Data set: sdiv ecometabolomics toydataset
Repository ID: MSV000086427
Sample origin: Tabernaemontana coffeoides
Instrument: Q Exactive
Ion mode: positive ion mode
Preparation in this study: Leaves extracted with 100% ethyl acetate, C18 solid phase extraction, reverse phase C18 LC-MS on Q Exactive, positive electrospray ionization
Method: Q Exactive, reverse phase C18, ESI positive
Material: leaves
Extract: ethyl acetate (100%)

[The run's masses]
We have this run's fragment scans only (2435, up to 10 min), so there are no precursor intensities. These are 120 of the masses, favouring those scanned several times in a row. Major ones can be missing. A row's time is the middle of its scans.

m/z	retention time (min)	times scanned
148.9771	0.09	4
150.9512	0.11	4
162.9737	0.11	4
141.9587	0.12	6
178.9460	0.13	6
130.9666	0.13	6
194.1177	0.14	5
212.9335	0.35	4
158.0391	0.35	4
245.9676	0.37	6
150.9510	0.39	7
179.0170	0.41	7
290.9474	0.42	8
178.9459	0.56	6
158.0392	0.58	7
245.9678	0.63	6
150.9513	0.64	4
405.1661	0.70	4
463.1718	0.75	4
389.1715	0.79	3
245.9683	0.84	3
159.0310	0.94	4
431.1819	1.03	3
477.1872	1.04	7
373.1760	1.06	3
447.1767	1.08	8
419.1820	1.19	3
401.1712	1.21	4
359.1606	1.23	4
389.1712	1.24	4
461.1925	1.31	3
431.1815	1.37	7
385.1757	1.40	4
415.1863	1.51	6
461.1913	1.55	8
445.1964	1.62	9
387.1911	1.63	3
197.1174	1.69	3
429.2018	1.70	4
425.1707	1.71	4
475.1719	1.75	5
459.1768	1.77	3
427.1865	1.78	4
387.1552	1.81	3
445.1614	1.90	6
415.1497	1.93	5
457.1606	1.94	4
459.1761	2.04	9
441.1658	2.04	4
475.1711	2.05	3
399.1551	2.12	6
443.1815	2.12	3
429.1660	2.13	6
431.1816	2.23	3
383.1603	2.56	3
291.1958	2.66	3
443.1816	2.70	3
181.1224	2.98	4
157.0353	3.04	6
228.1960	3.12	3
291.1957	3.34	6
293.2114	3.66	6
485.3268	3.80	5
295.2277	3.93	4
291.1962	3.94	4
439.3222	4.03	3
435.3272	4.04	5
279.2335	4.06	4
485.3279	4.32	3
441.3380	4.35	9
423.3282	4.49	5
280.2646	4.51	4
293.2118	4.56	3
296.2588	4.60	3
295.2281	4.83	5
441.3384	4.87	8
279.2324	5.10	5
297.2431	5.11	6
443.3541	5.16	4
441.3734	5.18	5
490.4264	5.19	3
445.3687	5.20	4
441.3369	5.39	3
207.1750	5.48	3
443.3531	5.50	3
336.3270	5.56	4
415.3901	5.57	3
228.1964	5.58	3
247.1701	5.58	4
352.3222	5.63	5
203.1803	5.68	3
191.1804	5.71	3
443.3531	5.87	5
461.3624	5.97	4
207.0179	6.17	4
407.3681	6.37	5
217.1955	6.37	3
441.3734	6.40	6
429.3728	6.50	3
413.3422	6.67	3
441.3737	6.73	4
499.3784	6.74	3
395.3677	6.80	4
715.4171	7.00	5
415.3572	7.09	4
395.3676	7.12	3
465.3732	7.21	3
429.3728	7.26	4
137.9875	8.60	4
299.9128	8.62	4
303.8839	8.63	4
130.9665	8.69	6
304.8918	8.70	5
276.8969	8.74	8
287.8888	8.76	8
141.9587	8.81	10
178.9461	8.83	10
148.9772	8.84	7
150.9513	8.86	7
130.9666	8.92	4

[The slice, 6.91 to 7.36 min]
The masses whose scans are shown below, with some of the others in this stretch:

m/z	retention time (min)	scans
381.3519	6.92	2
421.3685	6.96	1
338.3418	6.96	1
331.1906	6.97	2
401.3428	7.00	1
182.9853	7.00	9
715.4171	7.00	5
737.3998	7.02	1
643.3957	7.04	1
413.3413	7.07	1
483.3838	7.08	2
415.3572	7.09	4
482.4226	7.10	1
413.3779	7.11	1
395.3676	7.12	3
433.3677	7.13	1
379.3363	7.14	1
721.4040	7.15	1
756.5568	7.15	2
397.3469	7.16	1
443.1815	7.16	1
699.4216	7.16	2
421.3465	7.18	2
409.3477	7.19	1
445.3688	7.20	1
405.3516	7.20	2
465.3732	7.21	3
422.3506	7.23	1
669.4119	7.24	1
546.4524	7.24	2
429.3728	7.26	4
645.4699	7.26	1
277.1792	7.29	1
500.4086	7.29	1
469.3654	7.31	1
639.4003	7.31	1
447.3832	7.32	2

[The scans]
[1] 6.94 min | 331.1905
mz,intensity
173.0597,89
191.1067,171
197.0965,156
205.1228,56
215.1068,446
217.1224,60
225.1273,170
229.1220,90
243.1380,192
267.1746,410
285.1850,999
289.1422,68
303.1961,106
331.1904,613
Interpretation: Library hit: carnosol; C20H26O4; [M+H]+; C1CCC23C(=O)OC(CC2C1(C)C)c1cc(C(C)C)c(O)c(O)c13. Class: Lipids and lipid-like molecules > Prenol lipids.
Fragment ions: 331.1904 = C20H27O4+ precursor | 303.1961 = C19H27O3+ (loss of CO) | 285.1850 = C19H25O2+ (loss of CH2O2) | 267.1746 = C19H23O+ (loss of CH2O2 + H2O) | 243.1380 = C16H19O2+ (loss of C4H8O2) | 229.1220 = C15H17O2+ | 225.1273 = C16H17O+ | 217.1224 = C14H17O2+ | 215.1068 = C14H15O2+ | 205.1228 = C13H17O2+ | 197.0965 = C14H13O+ | 191.1067 = C12H15O2+ | 173.0597 = C11H9O2+

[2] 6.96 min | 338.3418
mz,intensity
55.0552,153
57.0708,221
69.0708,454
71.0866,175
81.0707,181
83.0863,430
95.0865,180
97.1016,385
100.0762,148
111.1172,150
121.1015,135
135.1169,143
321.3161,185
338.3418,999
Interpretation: Ion C22H44NO+, likely [M+H]+ of C22H43NO; structure open. Confidence 0.92. Class: Fatty Acyls.
Fragment ions: 338.3418 = C22H44NO+ precursor | 321.3161 = C22H41O+ (loss of NH3) | 135.1169 = C10H15+ | 111.1172 = C8H15+ | 100.0762 = C5H10NO+ | 97.1016 = C7H13+ | 95.0865 = C7H11+ | 83.0863 = C6H11+ | 81.0707 = C6H9+ | 71.0866 = C5H11+ | 69.0708 = C5H9+ | 57.0708 = C4H9+ | 55.0552 = C4H7+

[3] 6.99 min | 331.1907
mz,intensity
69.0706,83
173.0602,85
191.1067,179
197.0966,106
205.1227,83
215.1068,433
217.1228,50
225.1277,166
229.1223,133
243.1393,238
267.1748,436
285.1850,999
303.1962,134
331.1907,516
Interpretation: [M+H]+, C20H26O4, CC(C)c1cc2c(c(O)c1O)C13CCCC(C)(C)C1CC2OC3=O, carnosol [level 2]. (Lipids and lipid-like molecules / Prenol lipids).
Fragment ions: 331.1907 = C20H27O4+ precursor | 303.1962 = C19H27O3+ (loss of CO) | 285.1850 = C19H25O2+ (loss of CH2O2) | 267.1748 = C19H23O+ (loss of CH2O2 + H2O) | 243.1393 = C16H19O2+ (loss of C4H8O2) | 229.1223 = C15H17O2+ | 225.1277 = C16H17O+ | 217.1228 = C14H17O2+ | 215.1068 = C14H15O2+ | 205.1227 = C13H17O2+ | 197.0966 = C14H13O+ | 191.1067 = C12H15O2+ | 173.0602 = C11H9O2+

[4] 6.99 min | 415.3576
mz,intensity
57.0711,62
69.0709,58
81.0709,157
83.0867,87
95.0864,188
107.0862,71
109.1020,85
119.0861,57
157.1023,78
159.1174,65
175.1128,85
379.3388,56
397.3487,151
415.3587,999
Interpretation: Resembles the [M+H-H2O]+ spectrum of cholestan-6-oxo-3,5-diol (LMST01010126) (CC(C)CCCC(C)C1CCC2C3CC(=O)C4(O)CC(O)CCC4(C)C3CCC12C, m/z 401.3414); the precursor differs by +CH2. Ion formula C28H47O2+. Most simply one more CH2 (methylated form or homolog), position undetermined. The scaffold is a hypothesis.
Fragment ions: 415.3587 = C28H47O2+ precursor | 397.3487 = C28H45O+ (loss of H2O) | 379.3388 = C28H43+ (loss of 2 H2O) | 175.1128 = C12H15O+ | 159.1174 = C12H15+ | 157.1023 = C12H13+ | 119.0861 = C9H11+ | 109.1020 = C8H13+ | 107.0862 = C8H11+ | 95.0864 = C7H11+ | 83.0867 = C6H11+ | 81.0709 = C6H9+ | 69.0709 = C5H9+ | 57.0711 = C4H9+

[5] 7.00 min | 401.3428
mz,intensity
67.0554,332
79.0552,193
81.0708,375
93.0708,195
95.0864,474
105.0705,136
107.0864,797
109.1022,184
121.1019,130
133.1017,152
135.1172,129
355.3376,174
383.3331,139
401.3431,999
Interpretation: Ion C27H45O2+, likely [M+H]+ of C27H44O2; structure open. Confidence 0.89. Class: Steroids and steroid derivatives.
Fragment ions: 401.3431 = C27H45O2+ precursor | 383.3331 = C27H43O+ (loss of H2O) | 355.3376 = C26H43+ (loss of CH2O2) | 135.1172 = C10H15+ | 133.1017 = C10H13+ | 109.1022 = C8H13+ | 107.0864 = C8H11+ | 105.0705 = C8H9+ | 95.0864 = C7H11+ | 93.0708 = C7H9+ | 81.0708 = C6H9+ | 79.0552 = C6H7+ | 67.0554 = C5H7+

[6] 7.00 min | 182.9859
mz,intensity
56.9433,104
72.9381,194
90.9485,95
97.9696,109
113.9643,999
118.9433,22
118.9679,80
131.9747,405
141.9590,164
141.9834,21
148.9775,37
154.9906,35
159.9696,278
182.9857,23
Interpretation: Reads as inorganic or metal-containing ion. Confidence 0.80.

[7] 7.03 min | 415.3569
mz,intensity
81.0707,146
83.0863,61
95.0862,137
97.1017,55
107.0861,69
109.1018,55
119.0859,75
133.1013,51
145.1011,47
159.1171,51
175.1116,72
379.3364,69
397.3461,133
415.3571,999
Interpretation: Level 3: related to the [M+H-H2O]+ ion of cholestan-6-oxo-3,5-diol (LMST01010126), CC(C)CCCC(C)C1CCC2C3CC(=O)C4(O)CC(O)CCC4(C)C3CCC12C, with +CH2 (+14.0157 Da). That gives C28H47O2+. Most simply one more CH2 (methylated form or homolog), position undetermined. The link is tentative.
Fragment ions: 415.3571 = C28H47O2+ precursor | 397.3461 = C28H45O+ (loss of H2O) | 379.3364 = C28H43+ (loss of 2 H2O) | 175.1116 = C12H15O+ | 159.1171 = C12H15+ | 145.1011 = C11H13+ | 133.1013 = C10H13+ | 119.0859 = C9H11+ | 109.1018 = C8H13+ | 107.0861 = C8H11+ | 97.1017 = C7H13+ | 95.0862 = C7H11+ | 83.0863 = C6H11+ | 81.0707 = C6H9+

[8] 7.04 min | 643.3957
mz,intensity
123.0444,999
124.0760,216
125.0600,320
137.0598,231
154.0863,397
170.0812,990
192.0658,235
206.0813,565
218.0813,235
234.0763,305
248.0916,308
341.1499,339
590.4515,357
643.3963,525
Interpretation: Best ion formula, uncertain: C36H55N2O8+. Confidence 0.64.
Fragment ions: 643.3963 = C36H55N2O8+ precursor | 341.1499 = C19H21N2O4+ | 248.0916 = C13H14NO4+ | 234.0763 = C12H12NO4+ | 218.0813 = C12H12NO3+ | 206.0813 = C11H12NO3+ | 192.0658 = C10H10NO3+ | 170.0812 = C8H12NO3+ | 154.0863 = C8H12NO2+ | 137.0598 = C8H9O2+ | 125.0600 = C7H9O2+ | 124.0760 = C7H10NO+ | 123.0444 = C7H7O2+

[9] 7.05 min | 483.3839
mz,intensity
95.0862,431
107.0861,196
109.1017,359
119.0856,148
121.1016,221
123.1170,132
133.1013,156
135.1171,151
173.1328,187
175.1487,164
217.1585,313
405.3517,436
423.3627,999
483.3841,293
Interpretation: Ion C32H51O3+, likely [M+H]+ of C32H50O3; structure open. Confidence 0.75. Class: Prenol lipids.
Fragment ions: 483.3841 = C32H51O3+ precursor | 423.3627 = C30H47O+ (loss of C2H4O2) | 405.3517 = C30H45+ (loss of C2H6O3) | 217.1585 = C15H21O+ | 175.1487 = C13H19+ | 173.1328 = C13H17+ | 135.1171 = C10H15+ | 133.1013 = C10H13+ | 123.1170 = C9H15+ | 119.0856 = C9H11+ | 109.1017 = C8H13+ | 107.0861 = C8H11+ | 95.0862 = C7H11+

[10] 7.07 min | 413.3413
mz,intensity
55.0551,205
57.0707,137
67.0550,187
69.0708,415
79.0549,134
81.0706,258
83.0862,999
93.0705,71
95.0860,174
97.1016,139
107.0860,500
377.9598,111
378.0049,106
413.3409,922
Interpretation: Composition C28H45O2+; not identified further. Confidence 1.00.
Fragment ions: 413.3409 = C28H45O2+ precursor | 107.0860 = C8H11+ | 97.1016 = C7H13+ | 95.0860 = C7H11+ | 93.0705 = C7H9+ | 83.0862 = C6H11+ | 81.0706 = C6H9+ | 79.0549 = C6H7+ | 69.0708 = C5H9+ | 67.0550 = C5H7+ | 57.0707 = C4H9+ | 55.0551 = C4H7+

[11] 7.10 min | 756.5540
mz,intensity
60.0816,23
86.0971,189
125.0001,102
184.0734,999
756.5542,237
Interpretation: Lipid: PC 34:3 (C42H78NO8P, [M+H]+).
Fragment ions: 756.5542 = C42H79NO8P+ precursor | 184.0734 = C5H15NO4P+ | 125.0001 = C2H6O4P+ | 86.0971 = C5H12N+

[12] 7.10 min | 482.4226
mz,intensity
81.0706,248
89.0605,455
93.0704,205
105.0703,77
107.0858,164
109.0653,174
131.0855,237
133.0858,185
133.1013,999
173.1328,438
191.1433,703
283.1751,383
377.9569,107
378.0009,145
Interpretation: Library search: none. No confident formula. Small ions: 133.1013 C10H13+, 131.0855 C10H11+, 107.0858 C8H11+, 105.0703 C8H9+, 93.0704 C7H9+, 89.0605 C4H9O2+, 81.0706 C6H9+. Often a marker: 89.0605 (polyethylene glycol unit); isomers are possible.

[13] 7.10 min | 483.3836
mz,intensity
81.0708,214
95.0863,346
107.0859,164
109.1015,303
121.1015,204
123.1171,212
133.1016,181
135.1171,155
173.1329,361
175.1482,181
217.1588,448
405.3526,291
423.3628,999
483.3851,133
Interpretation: Ion C32H51O3+, likely [M+H]+ of C32H50O3; structure open. Confidence 0.75. Class: Prenol lipids.
Fragment ions: 483.3851 = C32H51O3+ precursor | 423.3628 = C30H47O+ (loss of C2H4O2) | 405.3526 = C30H45+ (loss of C2H6O3) | 217.1588 = C15H21O+ | 175.1482 = C13H19+ | 173.1329 = C13H17+ | 135.1171 = C10H15+ | 133.1016 = C10H13+ | 123.1171 = C9H15+ | 109.1015 = C8H13+ | 107.0859 = C8H11+ | 95.0863 = C7H11+ | 81.0708 = C6H9+

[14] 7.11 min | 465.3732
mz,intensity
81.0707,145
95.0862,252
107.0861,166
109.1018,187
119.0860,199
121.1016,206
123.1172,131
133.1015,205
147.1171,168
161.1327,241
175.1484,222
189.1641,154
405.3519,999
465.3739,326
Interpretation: Composition C32H49O2+; not identified further. Confidence 0.99.
Fragment ions: 465.3739 = C32H49O2+ precursor | 405.3519 = C30H45+ (loss of C2H4O2) | 189.1641 = C14H21+ | 175.1484 = C13H19+ | 161.1327 = C12H17+ | 147.1171 = C11H15+ | 133.1015 = C10H13+ | 123.1172 = C9H15+ | 119.0860 = C9H11+ | 109.1018 = C8H13+ | 107.0861 = C8H11+ | 95.0862 = C7H11+ | 81.0707 = C6H9+

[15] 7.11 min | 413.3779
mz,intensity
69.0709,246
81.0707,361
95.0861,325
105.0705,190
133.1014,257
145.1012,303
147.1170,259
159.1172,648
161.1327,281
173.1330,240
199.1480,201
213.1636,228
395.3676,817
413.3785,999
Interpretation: Composition C29H49O+; not identified further. Confidence 1.00. Class: Steroids and steroid derivatives.
Fragment ions: 413.3785 = C29H49O+ precursor | 395.3676 = C29H47+ (loss of H2O) | 213.1636 = C16H21+ | 199.1480 = C15H19+ | 173.1330 = C13H17+ | 161.1327 = C12H17+ | 159.1172 = C12H15+ | 147.1170 = C11H15+ | 145.1012 = C11H13+ | 133.1014 = C10H13+ | 105.0705 = C8H9+ | 95.0861 = C7H11+ | 81.0707 = C6H9+ | 69.0709 = C5H9+

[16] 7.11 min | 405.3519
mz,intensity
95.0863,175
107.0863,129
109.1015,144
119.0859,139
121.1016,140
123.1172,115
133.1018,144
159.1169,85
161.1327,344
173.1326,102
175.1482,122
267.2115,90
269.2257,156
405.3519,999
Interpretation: Best ion formula, uncertain: C30H45+. Possibly formed in the source. Confidence 0.89.
Fragment ions: 405.3519 = C30H45+ precursor | 269.2257 = C20H29+ | 267.2115 = C20H27+ | 175.1482 = C13H19+ | 173.1326 = C13H17+ | 161.1327 = C12H17+ | 159.1169 = C12H15+ | 133.1018 = C10H13+ | 123.1172 = C9H15+ | 119.0859 = C9H11+ | 109.1015 = C8H13+ | 107.0863 = C8H11+ | 95.0863 = C7H11+

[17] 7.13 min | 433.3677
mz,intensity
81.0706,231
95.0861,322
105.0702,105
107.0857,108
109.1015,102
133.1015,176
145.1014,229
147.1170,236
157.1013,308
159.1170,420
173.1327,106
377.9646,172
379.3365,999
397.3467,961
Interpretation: Level 3: related to the [M+H]+ ion of cholestan-6-oxo-3,5-diol (LMST01010126), CC(C)CCCC(C)C1CCC2C3CC(=O)C4(O)CC(O)CCC4(C)C3CCC12C, with +CH2 (+14.0157 Da). So [M+H]+ of C28H48O3. Suggests one more CH2 (methylated form or homolog). The link is tentative.
Fragment ions: 397.3467 = C28H45O+ (loss of 2 H2O) | 379.3365 = C28H43+ (loss of 3 H2O) | 173.1327 = C13H17+ | 159.1170 = C12H15+ | 157.1013 = C12H13+ | 147.1170 = C11H15+ | 145.1014 = C11H13+ | 133.1015 = C10H13+ | 109.1015 = C8H13+ | 107.0857 = C8H11+ | 105.0702 = C8H9+ | 95.0861 = C7H11+ | 81.0706 = C6H9+

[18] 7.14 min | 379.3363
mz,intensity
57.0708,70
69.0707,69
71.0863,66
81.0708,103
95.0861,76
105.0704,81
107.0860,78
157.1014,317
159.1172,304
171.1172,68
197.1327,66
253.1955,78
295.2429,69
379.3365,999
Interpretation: Composition C28H43+; not identified further. Confidence 0.93.
Candidates, with the chance of each: Cc1c2c(cc3c1CCC1(C)C3CCC1C(C)CCC(C)C(C)C)CC(O)CC2 as [M+H-H2O]+ (11%) | CC(C)C(C)CCC(C)C1CCC2C3=C(CCC21C)C1(C)CCC(O)CC1=CC3O as [M+H-2H2O]+ (in silico) (5%) | none of these (84%)
Fragment ions: 379.3365 = C28H43+ precursor | 295.2429 = C22H31+ (loss of C6H12) | 253.1955 = C19H25+ | 197.1327 = C15H17+ | 171.1172 = C13H15+ | 159.1172 = C12H15+ | 157.1014 = C12H13+ | 107.0860 = C8H11+ | 105.0704 = C8H9+ | 95.0861 = C7H11+ | 81.0708 = C6H9+ | 71.0863 = C5H11+ | 69.0707 = C5H9+ | 57.0708 = C4H9+

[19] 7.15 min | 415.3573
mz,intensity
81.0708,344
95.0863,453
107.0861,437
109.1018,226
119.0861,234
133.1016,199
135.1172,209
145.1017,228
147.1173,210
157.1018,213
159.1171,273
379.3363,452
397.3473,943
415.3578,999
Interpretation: Appears at about the same time as scan 17, and together they fit one molecule, C28H48O3, as [M+H]+ there and [M+H-H2O]+ here. The ion is then C28H47O2+.
Fragment ions: 415.3578 = C28H47O2+ precursor | 397.3473 = C28H45O+ (loss of H2O) | 379.3363 = C28H43+ (loss of 2 H2O) | 159.1171 = C12H15+ | 157.1018 = C12H13+ | 147.1173 = C11H15+ | 145.1017 = C11H13+ | 135.1172 = C10H15+ | 133.1016 = C10H13+ | 119.0861 = C9H11+ | 109.1018 = C8H13+ | 107.0861 = C8H11+ | 95.0863 = C7H11+ | 81.0708 = C6H9+

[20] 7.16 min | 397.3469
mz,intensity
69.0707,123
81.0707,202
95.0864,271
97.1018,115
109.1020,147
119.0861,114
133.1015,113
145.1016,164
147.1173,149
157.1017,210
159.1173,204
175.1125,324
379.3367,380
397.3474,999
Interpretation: Elutes with scan 17, and together they fit one molecule, C28H48O3, as [M+H]+ there and [M+H-2H2O]+ here. So this ion is probably C28H45O+.
Fragment ions: 397.3474 = C28H45O+ precursor | 379.3367 = C28H43+ (loss of H2O) | 175.1125 = C12H15O+ | 159.1173 = C12H15+ | 157.1017 = C12H13+ | 147.1173 = C11H15+ | 145.1016 = C11H13+ | 133.1015 = C10H13+ | 119.0861 = C9H11+ | 109.1020 = C8H13+ | 97.1018 = C7H13+ | 95.0864 = C7H11+ | 81.0707 = C6H9+ | 69.0707 = C5H9+

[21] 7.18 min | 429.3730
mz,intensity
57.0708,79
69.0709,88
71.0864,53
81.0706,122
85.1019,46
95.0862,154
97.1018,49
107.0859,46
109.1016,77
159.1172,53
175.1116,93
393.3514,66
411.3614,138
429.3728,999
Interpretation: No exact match. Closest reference: cholestan-6-oxo-3,5-diol (LMST01010126), CC(C)CCCC(C)C1CCC2C3CC(=O)C4(O)CC(O)CCC4(C)C3CCC12C ([M+H-H2O]+ 401.3414), shifted by +28.0313 (+C2H4). Ion formula C29H49O2+. The link is tentative.
Fragment ions: 429.3728 = C29H49O2+ precursor | 411.3614 = C29H47O+ (loss of H2O) | 393.3514 = C29H45+ (loss of 2 H2O) | 175.1116 = C12H15O+ | 159.1172 = C12H15+ | 109.1016 = C8H13+ | 107.0859 = C8H11+ | 97.1018 = C7H13+ | 95.0862 = C7H11+ | 85.1019 = C6H13+ | 81.0706 = C6H9+ | 71.0864 = C5H11+ | 69.0709 = C5H9+ | 57.0708 = C4H9+

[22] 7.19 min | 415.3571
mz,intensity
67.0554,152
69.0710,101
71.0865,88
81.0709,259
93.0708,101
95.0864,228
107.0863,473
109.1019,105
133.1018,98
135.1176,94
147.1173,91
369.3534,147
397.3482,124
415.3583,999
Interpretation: Appears at about the same time as scan 17, and the two masses fit one molecule, C28H48O3, as [M+H]+ there and [M+H-H2O]+ here. That would make the ion C28H47O2+.
Fragment ions: 415.3583 = C28H47O2+ precursor | 397.3482 = C28H45O+ (loss of H2O) | 369.3534 = C27H45+ (loss of CH2O2) | 147.1173 = C11H15+ | 135.1176 = C10H15+ | 133.1018 = C10H13+ | 109.1019 = C8H13+ | 107.0863 = C8H11+ | 95.0864 = C7H11+ | 93.0708 = C7H9+ | 81.0709 = C6H9+ | 71.0865 = C5H11+ | 69.0710 = C5H9+ | 67.0554 = C5H7+

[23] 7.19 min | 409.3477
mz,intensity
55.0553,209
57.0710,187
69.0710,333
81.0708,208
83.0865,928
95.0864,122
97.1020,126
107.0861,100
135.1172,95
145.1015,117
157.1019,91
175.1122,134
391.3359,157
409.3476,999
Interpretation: Composition C29H45O+; not identified further. Confidence 0.99. Class: Steroids and steroid derivatives.
Fragment ions: 409.3476 = C29H45O+ precursor | 391.3359 = C29H43+ (loss of H2O) | 175.1122 = C12H15O+ | 157.1019 = C12H13+ | 145.1015 = C11H13+ | 135.1172 = C10H15+ | 107.0861 = C8H11+ | 97.1020 = C7H13+ | 95.0864 = C7H11+ | 83.0865 = C6H11+ | 81.0708 = C6H9+ | 69.0710 = C5H9+ | 57.0710 = C4H9+ | 55.0553 = C4H7+

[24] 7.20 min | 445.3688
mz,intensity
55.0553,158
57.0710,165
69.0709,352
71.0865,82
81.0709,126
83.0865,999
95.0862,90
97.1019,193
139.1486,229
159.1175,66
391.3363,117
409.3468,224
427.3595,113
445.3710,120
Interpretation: Ion C29H49O3+, likely [M+H]+ of C29H48O3; structure open. Confidence 0.82. Class: Steroids and steroid derivatives.
Candidates for C29H48O3 [M+H]+, with the chance of each: CCC(C=CC(C)C1CCC2C3CC(=O)C4CC(O)C(O)CC4(C)C3CCC12C)C(C)C (18%) | CCC(C=CC(C)C1CCC2C3CC(=O)C4(O)CC(O)CCC4(C)C3CCC12C)C(C)C (in silico) (3%) | none of these (79%)
Fragment ions: 445.3710 = C29H49O3+ precursor | 427.3595 = C29H47O2+ (loss of H2O) | 409.3468 = C29H45O+ (loss of 2 H2O) | 391.3363 = C29H43+ (loss of 3 H2O) | 159.1175 = C12H15+ | 139.1486 = C10H19+ | 97.1019 = C7H13+ | 95.0862 = C7H11+ | 83.0865 = C6H11+ | 81.0709 = C6H9+ | 71.0865 = C5H11+ | 69.0709 = C5H9+ | 57.0710 = C4H9+ | 55.0553 = C4H7+

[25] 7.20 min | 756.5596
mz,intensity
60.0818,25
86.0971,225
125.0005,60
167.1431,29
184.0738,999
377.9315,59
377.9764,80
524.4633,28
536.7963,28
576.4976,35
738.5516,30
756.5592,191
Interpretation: [M+H]+ of PC 34:3, C42H78NO8P. Confidence 0.95.
Fragment ions: 756.5592 = C42H79NO8P+ precursor | 184.0738 = C5H15NO4P+ | 125.0005 = C2H6O4P+ | 86.0971 = C5H12N+

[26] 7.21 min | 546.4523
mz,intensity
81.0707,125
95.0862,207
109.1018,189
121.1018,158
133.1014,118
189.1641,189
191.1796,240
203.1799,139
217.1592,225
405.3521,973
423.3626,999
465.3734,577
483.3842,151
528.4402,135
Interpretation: Ion C34H60NO4+, likely [M+NH4]+ of C34H56O4; structure open. Confidence 0.85.
Fragment ions: 528.4402 = C34H58NO3+ (loss of H2O) | 483.3842 = C32H51O3+ | 465.3734 = C32H49O2+ | 217.1592 = C15H21O+ | 203.1799 = C15H23+ | 191.1796 = C14H23+ | 189.1641 = C14H21+ | 133.1014 = C10H13+ | 109.1018 = C8H13+ | 95.0862 = C7H11+ | 81.0707 = C6H9+

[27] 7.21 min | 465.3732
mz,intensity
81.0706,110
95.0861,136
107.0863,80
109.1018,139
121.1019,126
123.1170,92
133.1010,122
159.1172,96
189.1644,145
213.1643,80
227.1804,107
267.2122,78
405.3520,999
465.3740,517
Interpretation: Composition C32H49O2+; not identified further. Confidence 0.99.
Fragment ions: 465.3740 = C32H49O2+ precursor | 405.3520 = C30H45+ (loss of C2H4O2) | 267.2122 = C20H27+ | 227.1804 = C17H23+ | 213.1643 = C16H21+ | 189.1644 = C14H21+ | 159.1172 = C12H15+ | 133.1010 = C10H13+ | 123.1170 = C9H15+ | 109.1018 = C8H13+ | 107.0863 = C8H11+ | 95.0861 = C7H11+ | 81.0706 = C6H9+

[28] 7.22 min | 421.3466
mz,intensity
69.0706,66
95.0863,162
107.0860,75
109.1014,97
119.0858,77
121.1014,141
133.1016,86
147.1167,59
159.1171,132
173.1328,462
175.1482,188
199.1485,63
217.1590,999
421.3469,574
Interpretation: Composition C30H45O+; not identified further. Confidence 0.98.
Fragment ions: 421.3469 = C30H45O+ precursor | 217.1590 = C15H21O+ | 199.1485 = C15H19+ | 175.1482 = C13H19+ | 173.1328 = C13H17+ | 159.1171 = C12H15+ | 147.1167 = C11H15+ | 133.1016 = C10H13+ | 119.0858 = C9H11+ | 109.1014 = C8H13+ | 107.0860 = C8H11+ | 95.0863 = C7H11+ | 69.0706 = C5H9+

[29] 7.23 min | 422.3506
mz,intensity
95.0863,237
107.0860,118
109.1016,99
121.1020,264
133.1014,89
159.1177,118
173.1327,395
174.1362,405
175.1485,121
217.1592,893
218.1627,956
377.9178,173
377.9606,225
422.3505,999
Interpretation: Best ion formula, uncertain: C30H45O+. What was isolated is the M+1 isotope of that ion. Confidence 0.89.

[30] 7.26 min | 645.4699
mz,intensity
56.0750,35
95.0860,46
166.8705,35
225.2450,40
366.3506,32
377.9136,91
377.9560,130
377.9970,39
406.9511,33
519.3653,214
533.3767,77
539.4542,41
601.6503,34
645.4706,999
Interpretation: Best ion formula, uncertain: C37H66NaO7+. A better scan would help confirm this.

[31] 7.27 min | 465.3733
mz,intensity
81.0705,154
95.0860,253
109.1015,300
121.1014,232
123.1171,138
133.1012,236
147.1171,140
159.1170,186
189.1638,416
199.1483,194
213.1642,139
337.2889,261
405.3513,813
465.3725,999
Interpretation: Composition C32H49O2+; not identified further. Confidence 0.99.
Fragment ions: 465.3725 = C32H49O2+ precursor | 405.3513 = C30H45+ (loss of C2H4O2) | 337.2889 = C25H37+ | 213.1642 = C16H21+ | 199.1483 = C15H19+ | 189.1638 = C14H21+ | 159.1170 = C12H15+ | 147.1171 = C11H15+ | 133.1012 = C10H13+ | 123.1171 = C9H15+ | 109.1015 = C8H13+ | 95.0860 = C7H11+ | 81.0705 = C6H9+

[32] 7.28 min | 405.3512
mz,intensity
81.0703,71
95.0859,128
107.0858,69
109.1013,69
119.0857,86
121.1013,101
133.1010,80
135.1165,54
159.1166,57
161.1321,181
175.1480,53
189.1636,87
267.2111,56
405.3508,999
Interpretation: Composition C30H45+; not identified further. Possibly formed in the source. Confidence 0.92.
Fragment ions: 405.3508 = C30H45+ precursor | 267.2111 = C20H27+ | 189.1636 = C14H21+ | 175.1480 = C13H19+ | 161.1321 = C12H17+ | 159.1166 = C12H15+ | 135.1165 = C10H15+ | 133.1010 = C10H13+ | 119.0857 = C9H11+ | 109.1013 = C8H13+ | 107.0858 = C8H11+ | 95.0859 = C7H11+ | 81.0703 = C6H9+

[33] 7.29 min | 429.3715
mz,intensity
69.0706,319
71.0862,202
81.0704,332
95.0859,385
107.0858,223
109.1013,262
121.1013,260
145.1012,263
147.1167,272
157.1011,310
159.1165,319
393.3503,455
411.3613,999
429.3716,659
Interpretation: Ion C29H49O2+, likely [M+H]+ of C29H48O2; structure open. Confidence 0.73. Class: Steroids and steroid derivatives.
Candidates for C29H48O2 [M+H]+, with the chance of each: 6alpha-hydroxystigmast-4-en-3-one, CCC(CCC(C)C1CCC2C3CC(O)C4=CC(=O)CCC4(C)C3CCC12C)C(C)C (6%) | CCC(CCC(C)C1CCC2C3C(=O)C=C4CC(O)CCC4(C)C3CCC12C)C(C)C (6%) | none of these (88%)
Fragment ions: 429.3716 = C29H49O2+ precursor | 411.3613 = C29H47O+ (loss of H2O) | 159.1165 = C12H15+ | 157.1011 = C12H13+ | 147.1167 = C11H15+ | 145.1012 = C11H13+ | 109.1013 = C8H13+ | 107.0858 = C8H11+ | 95.0859 = C7H11+ | 81.0704 = C6H9+ | 71.0862 = C5H11+ | 69.0706 = C5H9+

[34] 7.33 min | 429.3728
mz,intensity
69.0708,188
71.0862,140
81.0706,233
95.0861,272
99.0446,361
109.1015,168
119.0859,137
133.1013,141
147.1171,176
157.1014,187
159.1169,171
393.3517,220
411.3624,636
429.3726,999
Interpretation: Ion C29H49O2+, likely [M+H]+ of C29H48O2; structure open. Confidence 0.81. Class: Steroids and steroid derivatives.
Candidates for C29H48O2 [M+H]+, with the chance of each: Stigmastane-3,6-dione, CCC(CCC(C)C1CCC2C3CC(=O)C4CC(=O)CCC4(C)C3CCC12C)C(C)C (17%) | CCC(CCC(C)C1CCC2C3C(=O)C=C4CC(O)CCC4(C)C3CCC12C)C(C)C (6%) | none of these (77%)
Fragment ions: 429.3726 = C29H49O2+ precursor | 411.3624 = C29H47O+ (loss of H2O) | 393.3517 = C29H45+ (loss of 2 H2O) | 159.1169 = C12H15+ | 157.1014 = C12H13+ | 147.1171 = C11H15+ | 133.1013 = C10H13+ | 119.0859 = C9H11+ | 109.1015 = C8H13+ | 99.0446 = C5H7O2+ | 95.0861 = C7H11+ | 81.0706 = C6H9+ | 71.0862 = C5H11+ | 69.0708 = C5H9+

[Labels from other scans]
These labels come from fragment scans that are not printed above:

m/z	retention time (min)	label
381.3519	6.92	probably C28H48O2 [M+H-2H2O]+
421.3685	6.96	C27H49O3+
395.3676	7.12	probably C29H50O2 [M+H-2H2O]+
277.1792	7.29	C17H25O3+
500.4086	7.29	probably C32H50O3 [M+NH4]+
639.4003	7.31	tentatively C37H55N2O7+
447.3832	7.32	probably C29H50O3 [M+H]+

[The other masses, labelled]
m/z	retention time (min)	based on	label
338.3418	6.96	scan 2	probably C22H43NO [M+H]+
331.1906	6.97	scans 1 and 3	putatively carnosol, C20H26O4 [M+H]+
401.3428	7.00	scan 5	probably C27H44O2 [M+H]+
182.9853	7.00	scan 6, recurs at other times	probably an inorganic or metal-containing ion (perhaps background, or a peak's tail)
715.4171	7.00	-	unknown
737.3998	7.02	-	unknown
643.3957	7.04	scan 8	tentatively C36H55N2O8+
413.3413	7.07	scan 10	C28H45O2+
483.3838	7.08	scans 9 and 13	probably C32H50O3 [M+H]+
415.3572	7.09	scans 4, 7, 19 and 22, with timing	probably [M+H-H2O]+ of the molecule that gives 433.3677 (C28H48O3)
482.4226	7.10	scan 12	unknown
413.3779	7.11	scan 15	C29H49O+
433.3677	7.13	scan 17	probably C28H48O3 [M+H]+
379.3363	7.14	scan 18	C28H43+
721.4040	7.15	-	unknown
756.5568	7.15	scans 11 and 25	PC 34:3, C42H78NO8P [M+H]+
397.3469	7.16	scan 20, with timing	probably [M+H-2H2O]+ of the molecule that gives 433.3677 (C28H48O3)
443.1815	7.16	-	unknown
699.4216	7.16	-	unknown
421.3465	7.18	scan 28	C30H45O+
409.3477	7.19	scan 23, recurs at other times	C29H45O+ (perhaps background, or a peak's tail)
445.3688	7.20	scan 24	probably C29H48O3 [M+H]+
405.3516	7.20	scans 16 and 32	tentatively C30H45+
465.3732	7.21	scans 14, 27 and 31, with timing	probably [M+H-H2O]+ of the molecule that gives 500.4086 (C32H50O3)
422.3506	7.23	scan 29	perhaps an isotope peak of C30H45O+
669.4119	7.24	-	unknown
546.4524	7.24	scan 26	probably C34H56O4 [M+NH4]+
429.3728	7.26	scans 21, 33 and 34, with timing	probably [M+H-H2O]+ of the molecule that gives 447.3832 (C29H50O3)
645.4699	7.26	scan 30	tentatively C37H66NaO7+
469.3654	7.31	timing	probably [M+Na]+ of the molecule that gives 447.3832 (C29H50O3)

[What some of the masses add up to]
- At 7.13 min, 3 masses probably come from one molecule, C28H48O3: 433.3677 [M+H]+, 415.3572 [M+H-H2O]+ and 397.3469 [M+H-2H2O]+.
- At 7.29 min, 2 masses probably come from one molecule, C32H50O3: 500.4086 [M+NH4]+ and 465.3732 [M+H-H2O]+.
- At 7.32 min, 3 masses probably come from one molecule, C29H50O3: 447.3832 [M+H]+, 469.3654 [M+Na]+ and 429.3728 [M+H-H2O]+.